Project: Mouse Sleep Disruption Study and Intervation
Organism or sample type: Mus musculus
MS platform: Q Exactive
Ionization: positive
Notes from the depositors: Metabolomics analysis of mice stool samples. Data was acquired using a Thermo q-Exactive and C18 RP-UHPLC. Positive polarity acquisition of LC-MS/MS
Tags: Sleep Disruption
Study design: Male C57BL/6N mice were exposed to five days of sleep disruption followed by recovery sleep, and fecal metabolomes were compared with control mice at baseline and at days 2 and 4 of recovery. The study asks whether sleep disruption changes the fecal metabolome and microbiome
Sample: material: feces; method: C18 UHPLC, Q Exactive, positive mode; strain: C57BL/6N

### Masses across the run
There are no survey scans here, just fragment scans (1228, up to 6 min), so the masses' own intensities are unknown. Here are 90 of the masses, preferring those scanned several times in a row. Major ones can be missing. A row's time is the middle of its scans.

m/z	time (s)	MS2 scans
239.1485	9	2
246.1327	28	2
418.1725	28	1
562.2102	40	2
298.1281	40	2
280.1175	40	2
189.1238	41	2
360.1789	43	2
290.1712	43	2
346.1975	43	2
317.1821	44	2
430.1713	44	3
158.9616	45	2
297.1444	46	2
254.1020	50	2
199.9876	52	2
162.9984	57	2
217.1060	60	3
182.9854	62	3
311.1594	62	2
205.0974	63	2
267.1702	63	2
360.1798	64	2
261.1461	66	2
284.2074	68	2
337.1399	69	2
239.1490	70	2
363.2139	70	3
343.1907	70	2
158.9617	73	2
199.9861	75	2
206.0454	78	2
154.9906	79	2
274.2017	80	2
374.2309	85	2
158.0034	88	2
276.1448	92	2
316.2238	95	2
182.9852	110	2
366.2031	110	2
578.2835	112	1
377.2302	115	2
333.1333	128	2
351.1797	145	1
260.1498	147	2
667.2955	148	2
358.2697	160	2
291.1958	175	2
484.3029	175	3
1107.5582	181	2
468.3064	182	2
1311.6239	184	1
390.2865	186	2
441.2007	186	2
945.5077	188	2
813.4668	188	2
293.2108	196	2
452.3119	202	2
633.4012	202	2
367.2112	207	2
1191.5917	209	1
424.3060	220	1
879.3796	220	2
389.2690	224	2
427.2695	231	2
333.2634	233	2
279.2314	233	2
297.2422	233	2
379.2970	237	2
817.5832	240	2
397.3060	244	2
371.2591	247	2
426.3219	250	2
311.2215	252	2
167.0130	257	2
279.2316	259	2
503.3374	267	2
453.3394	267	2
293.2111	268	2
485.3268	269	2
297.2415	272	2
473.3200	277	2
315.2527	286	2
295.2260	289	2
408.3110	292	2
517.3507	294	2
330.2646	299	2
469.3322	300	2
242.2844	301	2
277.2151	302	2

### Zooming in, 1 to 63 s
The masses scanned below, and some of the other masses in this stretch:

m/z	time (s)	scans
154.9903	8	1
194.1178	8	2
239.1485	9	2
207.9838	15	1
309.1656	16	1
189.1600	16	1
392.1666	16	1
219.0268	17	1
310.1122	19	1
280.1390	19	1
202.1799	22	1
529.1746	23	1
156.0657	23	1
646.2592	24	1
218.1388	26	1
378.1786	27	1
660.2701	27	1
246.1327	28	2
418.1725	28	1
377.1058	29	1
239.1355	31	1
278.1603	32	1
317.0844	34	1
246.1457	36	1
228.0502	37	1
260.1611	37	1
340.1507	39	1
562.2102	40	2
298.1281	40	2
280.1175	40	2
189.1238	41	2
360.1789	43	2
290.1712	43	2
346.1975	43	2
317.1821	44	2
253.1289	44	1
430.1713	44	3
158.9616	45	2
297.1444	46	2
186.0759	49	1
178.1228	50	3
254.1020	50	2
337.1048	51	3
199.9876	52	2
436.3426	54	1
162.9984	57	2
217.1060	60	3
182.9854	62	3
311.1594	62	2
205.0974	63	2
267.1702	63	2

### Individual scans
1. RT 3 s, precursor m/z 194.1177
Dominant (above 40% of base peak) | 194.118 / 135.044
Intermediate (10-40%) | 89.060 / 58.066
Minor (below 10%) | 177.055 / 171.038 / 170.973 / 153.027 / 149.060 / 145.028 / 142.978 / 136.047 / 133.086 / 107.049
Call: Ion formula C11H16NO2+; adduct and structure open.
Assigned peaks:
- 194.118 C11H16NO2+ (precursor)
- 135.044 C8H7O2+ (loss of C3H9N)
- 107.049 C7H7O+ (loss of C4H9NO)
- 58.066 C3H8N+
Candidates for C11H16NO2 [M]+, with the chance of each:
- (4-carboxyphenyl)methyl-trimethylazanium, C[N+](C)(C)Cc1ccc(C(=O)O)cc1: 15%
- other: 85%

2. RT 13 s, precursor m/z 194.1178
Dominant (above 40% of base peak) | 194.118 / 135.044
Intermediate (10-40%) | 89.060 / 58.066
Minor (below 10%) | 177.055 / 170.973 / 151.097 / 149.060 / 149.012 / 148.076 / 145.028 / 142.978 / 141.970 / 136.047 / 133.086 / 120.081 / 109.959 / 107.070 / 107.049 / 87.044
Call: Ion formula C11H16NO2+; adduct and structure open.
Assigned peaks:
- 194.118 C11H16NO2+ (precursor)
- 135.044 C8H7O2+ (loss of C3H9N)
- 120.081 C8H10N+ (loss of C3H6O2)
- 58.066 C3H8N+
Candidates for C11H16NO2 [M]+, with the chance of each:
- (4-carboxyphenyl)methyl-trimethylazanium, C[N+](C)(C)Cc1ccc(C(=O)O)cc1: 10%
- other: 90%

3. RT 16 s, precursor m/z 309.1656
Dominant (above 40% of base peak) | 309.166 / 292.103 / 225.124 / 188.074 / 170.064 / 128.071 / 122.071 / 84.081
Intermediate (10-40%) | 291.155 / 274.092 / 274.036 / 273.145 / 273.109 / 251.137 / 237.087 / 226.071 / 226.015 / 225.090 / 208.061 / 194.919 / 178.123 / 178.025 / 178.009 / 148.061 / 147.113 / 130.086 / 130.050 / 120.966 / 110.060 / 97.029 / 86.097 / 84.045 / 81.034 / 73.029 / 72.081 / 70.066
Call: Ion formula C12H25N2O7+; adduct and structure open. Class: Carboxylic acids and derivatives. This scan alone may not settle the call.
Assigned peaks:
- 309.166 C12H25N2O7+ (precursor)
- 291.155 C12H23N2O6+ (loss of H2O)
- 273.145 C12H21N2O5+ (loss of 2 H2O)
- 225.124 C11H17N2O3+
- 178.123 C11H16NO+
- 148.061 C5H10NO4+
- 147.113 C6H15N2O2+
- 130.086 C6H12NO2+
- 130.050 C5H8NO3+
- 128.071 C6H10NO2+
- 110.060 C6H8NO+
- 97.029 C5H5O2+
- 86.097 C5H12N+
- 84.081 C5H10N+
- 84.045 C4H6NO+
- 81.034 C5H5O+
- 73.029 C3H5O2+
- 72.081 C4H10N+
- 70.066 C4H8N+

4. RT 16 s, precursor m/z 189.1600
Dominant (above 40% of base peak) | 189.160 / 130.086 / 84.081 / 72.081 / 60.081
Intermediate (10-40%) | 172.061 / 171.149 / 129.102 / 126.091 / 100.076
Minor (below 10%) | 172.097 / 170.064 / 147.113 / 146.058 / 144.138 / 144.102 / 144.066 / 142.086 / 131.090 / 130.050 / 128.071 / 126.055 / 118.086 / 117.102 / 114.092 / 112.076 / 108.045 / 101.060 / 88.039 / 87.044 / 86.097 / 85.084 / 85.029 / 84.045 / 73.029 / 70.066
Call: Ion formula C9H21N2O2+; adduct and structure open.
Assigned peaks:
- 189.160 C9H21N2O2+ (precursor)
- 171.149 C9H19N2O+ (loss of H2O)
- 147.113 C6H15N2O2+ (loss of C3H6)
- 144.138 C8H18NO+ (loss of CH3NO)
- 144.102 C7H14NO2+ (loss of C2H7N)
- 130.086 C6H12NO2+ (loss of C3H9N)
- 129.102 C6H13N2O+ (loss of C3H8O)
- 126.091 C7H12NO+
- 118.086 C5H12NO2+ (loss of C4H9N)
- 117.102 C5H13N2O+ (loss of C4H8O)
- 114.092 C6H12NO+ (loss of C3H9NO)
- 112.076 C6H10NO+
- 101.060 C5H9O2+ (loss of C4H12N2)
- 100.076 C5H10NO+ (loss of C4H11NO)
- 88.039 C3H6NO2+
- 87.044 C4H7O2+
- 86.097 C5H12N+
- 85.029 C4H5O2+
- 84.081 C5H10N+
- 84.045 C4H6NO+
- 72.081 C4H10N+
- 70.066 C4H8N+
- 60.081 C3H10N+

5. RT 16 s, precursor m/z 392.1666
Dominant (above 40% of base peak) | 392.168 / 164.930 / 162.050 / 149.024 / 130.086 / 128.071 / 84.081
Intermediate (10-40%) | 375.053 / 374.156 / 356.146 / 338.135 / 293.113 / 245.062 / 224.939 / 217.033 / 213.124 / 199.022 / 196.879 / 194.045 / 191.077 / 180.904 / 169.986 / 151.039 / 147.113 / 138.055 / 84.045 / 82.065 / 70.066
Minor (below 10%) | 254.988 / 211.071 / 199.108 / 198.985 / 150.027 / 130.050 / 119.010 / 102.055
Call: C15H26N3O9+; most likely C15H25N3O9 as [M+H]+. No structure assigned. Class: Carboxylic acids and derivatives. This scan alone may not settle the call.
Assigned peaks:
- 392.168 C15H26N3O9+ (precursor)
- 374.156 C15H24N3O8+ (loss of H2O)
- 356.146 C15H22N3O7+ (loss of 2 H2O)
- 338.135 C15H20N3O6+ (loss of 3 H2O)
- 293.113 C14H17N2O5+
- 245.062 C5H13N2O9+
- 217.033 C6H7N3O6+•
- 213.124 C10H17N2O3+
- 211.071 C9H11N2O4+
- 199.108 C9H15N2O3+
- 199.022 C6H5N3O5+•
- 194.045 C9H8NO4+
- 162.050 C4H8N3O4+
- 151.039 C8H7O3+
- 149.024 C8H5O3+
- 147.113 C6H15N2O2+
- 138.055 C7H8NO2+
- 130.086 C6H12NO2+
- 130.050 C5H8NO3+
- 128.071 C6H10NO2+
- 102.055 C4H8NO2+
- 84.081 C5H10N+
- 84.045 C4H6NO+
- 82.065 C5H8N+
- 70.066 C4H8N+

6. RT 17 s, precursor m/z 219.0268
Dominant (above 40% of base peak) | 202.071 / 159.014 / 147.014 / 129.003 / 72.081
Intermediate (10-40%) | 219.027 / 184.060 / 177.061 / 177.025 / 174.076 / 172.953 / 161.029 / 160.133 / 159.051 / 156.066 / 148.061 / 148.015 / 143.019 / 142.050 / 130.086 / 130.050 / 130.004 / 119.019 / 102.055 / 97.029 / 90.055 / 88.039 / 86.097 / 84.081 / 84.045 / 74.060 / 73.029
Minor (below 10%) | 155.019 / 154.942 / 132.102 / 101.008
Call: Fragments with one fitting formula: 142.050 C6H8NO3+, 130.050 C5H8NO3+, 102.055 C4H8NO2+, 90.055 C3H8NO2+, 88.039 C3H6NO2+, 84.045 C4H6NO+, 74.060 C3H8NO+, 73.029 C3H5O2+. Often a marker: 84.045 (glutamate or glutamine fragment); isomers are possible. No formula scored well. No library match.

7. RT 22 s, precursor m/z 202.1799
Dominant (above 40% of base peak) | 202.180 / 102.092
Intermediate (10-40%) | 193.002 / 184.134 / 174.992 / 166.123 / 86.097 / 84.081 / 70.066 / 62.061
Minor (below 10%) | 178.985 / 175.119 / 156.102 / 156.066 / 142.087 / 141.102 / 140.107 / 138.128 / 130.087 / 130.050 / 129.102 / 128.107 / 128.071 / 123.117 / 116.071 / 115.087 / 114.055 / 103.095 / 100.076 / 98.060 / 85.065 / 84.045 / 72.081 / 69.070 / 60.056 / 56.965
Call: Ion formula probably C11H24NO2+.
Assigned peaks:
- 202.180 C11H24NO2+ (precursor)
- 140.107 C8H14NO+
- 138.128 C9H16N+
- 130.087 C6H12NO2+ (loss of C5H12)
- 128.107 C7H14NO+ (loss of C4H10O)
- 123.117 C9H15+
- 116.071 C5H10NO2+ (loss of C6H14)
- 102.092 C5H12NO+
- 100.076 C5H10NO+
- 98.060 C5H8NO+
- 86.097 C5H12N+
- 85.065 C5H9O+
- 84.081 C5H10N+
- 84.045 C4H6NO+
- 72.081 C4H10N+
- 70.066 C4H8N+
- 69.070 C5H9+
- 62.061 C2H8NO+

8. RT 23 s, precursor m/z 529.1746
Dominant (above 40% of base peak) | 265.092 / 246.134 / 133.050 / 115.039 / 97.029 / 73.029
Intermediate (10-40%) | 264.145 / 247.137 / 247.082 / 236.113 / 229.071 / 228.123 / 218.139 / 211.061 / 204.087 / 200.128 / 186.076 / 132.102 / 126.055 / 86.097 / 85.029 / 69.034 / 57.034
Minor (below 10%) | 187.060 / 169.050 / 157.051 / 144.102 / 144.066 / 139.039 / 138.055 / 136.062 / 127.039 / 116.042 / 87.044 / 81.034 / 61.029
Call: Fragments with one fitting formula: 144.066 C6H10NO3+, 126.055 C6H8NO2+, 115.039 C5H7O3+, 87.044 C4H7O2+, 86.097 C5H12N+, 85.029 C4H5O2+, 81.034 C5H5O+, 73.029 C3H5O2+, 69.034 C4H5O+, 61.029 C2H5O2+, 57.034 C3H5O+. Often a marker: 86.097 (leucine or isoleucine immonium); isomers are possible. No formula scored well. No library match.

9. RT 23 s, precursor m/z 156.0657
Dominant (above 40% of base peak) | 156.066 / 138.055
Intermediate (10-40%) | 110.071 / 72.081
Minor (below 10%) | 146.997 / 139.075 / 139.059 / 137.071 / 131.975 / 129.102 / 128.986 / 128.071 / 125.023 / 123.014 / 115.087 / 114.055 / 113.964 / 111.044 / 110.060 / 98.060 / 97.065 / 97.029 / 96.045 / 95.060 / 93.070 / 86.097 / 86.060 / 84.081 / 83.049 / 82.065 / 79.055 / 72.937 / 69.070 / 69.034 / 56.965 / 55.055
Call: Ion formula C7H10NO3+; adduct and structure open.
Assigned peaks:
- 156.066 C7H10NO3+ (precursor)
- 138.055 C7H8NO2+ (loss of H2O)
- 114.055 C5H8NO2+ (loss of C2H2O)
- 110.060 C6H8NO+ (loss of CH2O2)
- 98.060 C5H8NO+ (loss of C2H2O2)
- 97.065 C6H9O+ (loss of CHNO2)
- 97.029 C5H5O2+ (loss of C2H5NO)
- 72.081 C4H10N+ (loss of C3O3)

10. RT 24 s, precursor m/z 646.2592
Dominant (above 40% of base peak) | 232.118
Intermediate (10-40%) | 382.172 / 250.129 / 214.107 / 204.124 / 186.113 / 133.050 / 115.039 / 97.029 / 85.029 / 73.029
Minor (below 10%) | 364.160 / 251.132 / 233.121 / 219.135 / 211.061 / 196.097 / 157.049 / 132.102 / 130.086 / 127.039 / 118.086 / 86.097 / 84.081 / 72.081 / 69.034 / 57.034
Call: Fragments with one fitting formula: 118.086 C5H12NO2+, 115.039 C5H7O3+, 86.097 C5H12N+, 85.029 C4H5O2+, 73.029 C3H5O2+, 69.034 C4H5O+, 57.034 C3H5O+. Ranked ion formulas (unconfirmed): C25H44NO18+ 0.23. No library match.

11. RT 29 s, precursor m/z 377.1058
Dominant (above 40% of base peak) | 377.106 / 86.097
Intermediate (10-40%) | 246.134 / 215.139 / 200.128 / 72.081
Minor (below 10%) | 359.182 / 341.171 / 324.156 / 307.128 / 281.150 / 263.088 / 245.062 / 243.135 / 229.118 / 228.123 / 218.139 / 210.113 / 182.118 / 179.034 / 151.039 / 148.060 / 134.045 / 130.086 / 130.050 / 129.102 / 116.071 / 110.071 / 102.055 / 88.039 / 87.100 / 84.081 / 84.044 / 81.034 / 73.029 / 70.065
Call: Fragments with one fitting formula: 130.050 C5H8NO3+, 116.071 C5H10NO2+, 102.055 C4H8NO2+, 88.039 C3H6NO2+, 86.097 C5H12N+, 84.081 C5H10N+, 84.044 C4H6NO+, 73.029 C3H5O2+, 72.081 C4H10N+, 70.065 C4H8N+. Often a marker: 86.097 (leucine or isoleucine immonium), 84.081 (lysine or pipecolate immonium), 84.044 (glutamate or glutamine fragment); isomers are possible. No formula scored well. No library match.

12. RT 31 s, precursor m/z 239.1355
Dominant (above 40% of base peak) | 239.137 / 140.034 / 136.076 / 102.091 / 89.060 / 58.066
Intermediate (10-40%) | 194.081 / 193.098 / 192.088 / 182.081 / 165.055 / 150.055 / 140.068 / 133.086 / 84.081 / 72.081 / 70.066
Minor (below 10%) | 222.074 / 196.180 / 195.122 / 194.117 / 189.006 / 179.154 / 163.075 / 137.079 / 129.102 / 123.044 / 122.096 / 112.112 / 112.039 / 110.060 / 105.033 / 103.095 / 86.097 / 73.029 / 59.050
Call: C10H20N2NaO3+; most likely C10H20N2O3 as [M+Na]+. No structure assigned. This scan alone may not settle the call.
Assigned peaks:
- 239.137 C10H20N2NaO3+ (precursor)
- 140.068 C5H11NNaO2+ (loss of C5H9NO)
- 136.076 C8H10NO+
- 133.086 C6H13O3+
- 129.102 C6H13N2O+
- 123.044 C7H7O2+
- 122.096 C8H12N+
- 112.112 C7H14N+
- 112.039 C5H6NO2+
- 110.060 C6H8NO+
- 105.033 C7H5O+
- 102.091 C5H12NO+
- 89.060 C4H9O2+
- 86.097 C5H12N+
- 84.081 C5H10N+
- 73.029 C3H5O2+
- 72.081 C4H10N+
- 70.066 C4H8N+
- 59.050 C3H7O+
- 58.066 C3H8N+

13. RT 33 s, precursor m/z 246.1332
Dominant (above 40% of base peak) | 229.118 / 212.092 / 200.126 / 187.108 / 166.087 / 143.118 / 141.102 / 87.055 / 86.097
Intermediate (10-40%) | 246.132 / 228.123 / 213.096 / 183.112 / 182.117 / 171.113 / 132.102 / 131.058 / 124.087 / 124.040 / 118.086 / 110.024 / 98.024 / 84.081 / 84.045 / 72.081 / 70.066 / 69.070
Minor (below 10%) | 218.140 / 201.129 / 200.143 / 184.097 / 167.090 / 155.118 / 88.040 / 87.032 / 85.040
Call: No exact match. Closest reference: aspartylleucine, CC(C)CC(NC(=O)C(N)CC(=O)O)C(=O)O ([M+H]+ 247.1288), shifted by -0.9952 (+CH -N). 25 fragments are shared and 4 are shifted. So [M+H]+ of C11H19NO5. The scaffold is a hypothesis.
Assigned peaks:
- 246.132 C11H20NO5+ (precursor)
- 228.123 C11H18NO4+ (loss of H2O)
- 212.092 C10H14NO4+
- 184.097 C9H14NO3+ (loss of C2H6O2)
- 182.117 C10H16NO2+ (loss of CH2O2 + H2O)
- 166.087 C9H12NO2+
- 132.102 C6H14NO2+
- 124.040 C6H6NO2+
- 110.024 C5H4NO2+
- 98.024 C4H4NO2+
- 88.040 C3H6NO2+
- 86.097 C5H12N+
- 84.081 C5H10N+
- 84.045 C4H6NO+
- 72.081 C4H10N+
- 70.066 C4H8N+
- 69.070 C5H9+

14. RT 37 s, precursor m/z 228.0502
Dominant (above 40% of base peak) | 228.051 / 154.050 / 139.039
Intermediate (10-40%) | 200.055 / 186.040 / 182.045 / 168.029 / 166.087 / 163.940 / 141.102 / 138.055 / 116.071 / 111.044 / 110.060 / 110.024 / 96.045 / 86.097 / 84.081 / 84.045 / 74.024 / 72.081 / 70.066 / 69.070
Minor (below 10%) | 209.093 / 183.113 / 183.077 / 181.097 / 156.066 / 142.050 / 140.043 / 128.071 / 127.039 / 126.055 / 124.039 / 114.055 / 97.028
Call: C9H10NO6+; most likely C9H9NO6 as [M+H]+. No structure assigned.
Assigned peaks:
- 228.051 C9H10NO6+ (precursor)
- 200.055 C8H10NO5+ (loss of CO)
- 186.040 C7H8NO5+ (loss of C2H2O)
- 182.045 C8H8NO4+ (loss of CH2O2)
- 168.029 C7H6NO4+ (loss of C2H4O2)
- 156.066 C7H10NO3+ (loss of C2O3)
- 154.050 C7H8NO3+ (loss of C2H2O3)
- 142.050 C6H8NO3+ (loss of C3H2O3)
- 139.039 C7H7O3+ (loss of C2H3NO3)
- 138.055 C7H8NO2+ (loss of C2H2O4)
- 128.071 C6H10NO2+ (loss of C3O4)
- 127.039 C6H7O3+
- 126.055 C6H8NO2+
- 124.039 C6H6NO2+
- 114.055 C5H8NO2+
- 111.044 C6H7O2+
- 110.060 C6H8NO+
- 110.024 C5H4NO2+
- 97.028 C5H5O2+
- 96.045 C5H6NO+
- 84.045 C4H6NO+
- 74.024 C2H4NO2+

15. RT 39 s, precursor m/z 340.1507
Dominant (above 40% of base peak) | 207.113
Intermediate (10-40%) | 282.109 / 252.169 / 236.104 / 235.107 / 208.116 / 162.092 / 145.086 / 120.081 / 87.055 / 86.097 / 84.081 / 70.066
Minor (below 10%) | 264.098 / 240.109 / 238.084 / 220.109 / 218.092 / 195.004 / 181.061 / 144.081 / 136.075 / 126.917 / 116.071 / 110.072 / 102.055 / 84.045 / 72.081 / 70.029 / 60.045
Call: [M+H]+ of C15H21N3O6; a weak lead is Ser-Phe-Ser, NC(CO)C(=O)NC(Cc1ccccc1)C(=O)NC(CO)C(=O)O or something close to it. Class: Polypeptides.
Assigned peaks:
- 282.109 C12H16N3O5+ (loss of C3H6O)
- 264.098 C12H14N3O4+ (loss of C3H8O2)
- 236.104 C11H14N3O3+
- 235.107 C12H15N2O3+
- 207.113 C11H15N2O2+
- 181.061 C8H9N2O3+
- 162.092 C10H12NO+
- 145.086 C7H13O3+
- 144.081 C10H10N+
- 120.081 C8H10N+
- 116.071 C5H10NO2+
- 110.072 C5H8N3+
- 102.055 C4H8NO2+
- 87.055 C3H7N2O+
- 86.097 C5H12N+
- 84.081 C5H10N+
- 84.045 C4H6NO+
- 70.066 C4H8N+
- 60.045 C2H6NO+

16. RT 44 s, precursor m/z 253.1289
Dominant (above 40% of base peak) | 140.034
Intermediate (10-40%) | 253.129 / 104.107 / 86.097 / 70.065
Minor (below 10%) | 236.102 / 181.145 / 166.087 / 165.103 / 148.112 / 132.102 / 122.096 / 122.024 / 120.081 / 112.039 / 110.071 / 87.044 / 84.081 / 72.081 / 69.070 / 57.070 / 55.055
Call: Ion formula probably C11H17N4O3+.
Assigned peaks:
- 253.129 C11H17N4O3+ (precursor)
- 166.087 C9H12NO2+ (loss of C2H5N3O)
- 148.112 C10H14N+
- 140.034 C6H6NO3+
- 132.102 C6H14NO2+
- 120.081 C8H10N+
- 104.107 C5H14NO+
- 87.044 C4H7O2+
- 86.097 C5H12N+
- 84.081 C5H10N+
- 72.081 C4H10N+
- 70.065 C4H8N+
- 69.070 C5H9+

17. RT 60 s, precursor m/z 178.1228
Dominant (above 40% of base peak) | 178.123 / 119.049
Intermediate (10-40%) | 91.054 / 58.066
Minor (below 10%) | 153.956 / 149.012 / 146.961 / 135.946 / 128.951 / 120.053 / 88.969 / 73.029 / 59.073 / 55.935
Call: [M]+ of C11H16NO; a weak lead is trimethyl(phenacyl)azanium, C[N+](C)(C)CC(=O)c1ccccc1 or something close to it.
Assigned peaks:
- 178.123 C11H16NO+ (precursor)
- 119.049 C8H7O+ (loss of C3H9N)
- 91.054 C7H7+ (loss of C4H9NO)
- 58.066 C3H8N+
Candidates for C11H16NO [M]+, with the chance of each:
- trimethyl(phenacyl)azanium, C[N+](C)(C)CC(=O)c1ccccc1: 45%
- other: 55%

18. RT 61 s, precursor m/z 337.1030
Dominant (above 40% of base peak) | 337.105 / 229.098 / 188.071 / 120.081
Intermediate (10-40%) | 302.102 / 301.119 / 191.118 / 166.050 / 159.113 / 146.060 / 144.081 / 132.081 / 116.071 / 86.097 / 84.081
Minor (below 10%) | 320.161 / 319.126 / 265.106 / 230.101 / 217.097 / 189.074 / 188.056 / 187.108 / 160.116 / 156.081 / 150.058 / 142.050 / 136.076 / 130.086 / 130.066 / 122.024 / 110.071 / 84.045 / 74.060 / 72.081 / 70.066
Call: Fragments with one fitting formula: 144.081 C10H10N+, 142.050 C6H8NO3+, 132.081 C9H10N+, 130.066 C9H8N+, 120.081 C8H10N+, 116.071 C5H10NO2+, 110.071 C5H8N3+, 86.097 C5H12N+, 84.081 C5H10N+, 84.045 C4H6NO+, 74.060 C3H8NO+, 72.081 C4H10N+, 70.066 C4H8N+. Often a marker: 120.081 (phenylalanine immonium), 86.097 (leucine or isoleucine immonium), 84.081 (lysine or pipecolate immonium); isomers are possible. Ranked ion formulas (unconfirmed): C15H17N2O7+ 0.41. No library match.

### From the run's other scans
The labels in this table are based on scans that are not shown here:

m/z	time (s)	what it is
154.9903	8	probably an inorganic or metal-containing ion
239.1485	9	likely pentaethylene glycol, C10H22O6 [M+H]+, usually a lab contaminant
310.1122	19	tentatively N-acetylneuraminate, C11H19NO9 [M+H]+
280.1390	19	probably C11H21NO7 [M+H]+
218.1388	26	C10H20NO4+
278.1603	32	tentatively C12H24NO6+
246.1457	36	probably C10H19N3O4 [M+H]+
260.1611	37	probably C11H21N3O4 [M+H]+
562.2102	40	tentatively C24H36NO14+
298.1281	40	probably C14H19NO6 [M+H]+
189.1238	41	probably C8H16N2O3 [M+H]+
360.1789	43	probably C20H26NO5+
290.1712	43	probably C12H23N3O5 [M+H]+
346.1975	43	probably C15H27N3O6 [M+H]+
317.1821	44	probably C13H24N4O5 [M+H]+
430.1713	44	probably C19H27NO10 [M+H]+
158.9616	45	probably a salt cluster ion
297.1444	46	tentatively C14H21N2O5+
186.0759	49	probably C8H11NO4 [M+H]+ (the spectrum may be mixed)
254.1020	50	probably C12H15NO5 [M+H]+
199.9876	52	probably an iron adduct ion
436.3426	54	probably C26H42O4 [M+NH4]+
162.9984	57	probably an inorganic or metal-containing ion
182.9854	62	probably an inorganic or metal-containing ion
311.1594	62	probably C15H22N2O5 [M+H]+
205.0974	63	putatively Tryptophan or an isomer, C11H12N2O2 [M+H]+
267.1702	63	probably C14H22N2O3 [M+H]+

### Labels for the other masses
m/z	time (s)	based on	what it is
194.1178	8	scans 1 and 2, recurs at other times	C11H16NO2+ (perhaps background, or a peak's tail)
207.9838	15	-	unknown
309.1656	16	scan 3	probably C12H25N2O7+
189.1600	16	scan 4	C9H21N2O2+
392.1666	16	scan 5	probably C15H25N3O9 [M+H]+
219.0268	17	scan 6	unknown
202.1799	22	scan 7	tentatively C11H24NO2+
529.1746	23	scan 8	unknown
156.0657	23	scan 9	C7H10NO3+
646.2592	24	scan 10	unknown
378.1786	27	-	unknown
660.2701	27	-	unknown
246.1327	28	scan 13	probably C11H19NO5 [M+H]+
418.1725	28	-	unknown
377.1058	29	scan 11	unknown
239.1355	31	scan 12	probably C10H20N2O3 [M+Na]+
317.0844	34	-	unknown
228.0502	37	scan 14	probably C9H9NO6 [M+H]+
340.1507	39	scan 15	tentatively Ser-Phe-Ser or an isomer, C15H21N3O6 [M+H]+
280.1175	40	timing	probably [M+H-H2O]+ of the molecule that gives 298.1281 (C14H19NO6)
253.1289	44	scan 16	tentatively C11H17N4O3+
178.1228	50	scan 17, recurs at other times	tentatively trimethyl(phenacyl)azanium or an isomer, C11H16NO [M]+ (perhaps background, or a peak's tail)
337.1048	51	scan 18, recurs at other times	unknown (perhaps background, or a peak's tail)
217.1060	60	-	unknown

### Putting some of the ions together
- At 40 s, 2 masses probably come from one molecule, C14H19NO6: 298.1281 [M+H]+ and 280.1175 [M+H-H2O]+.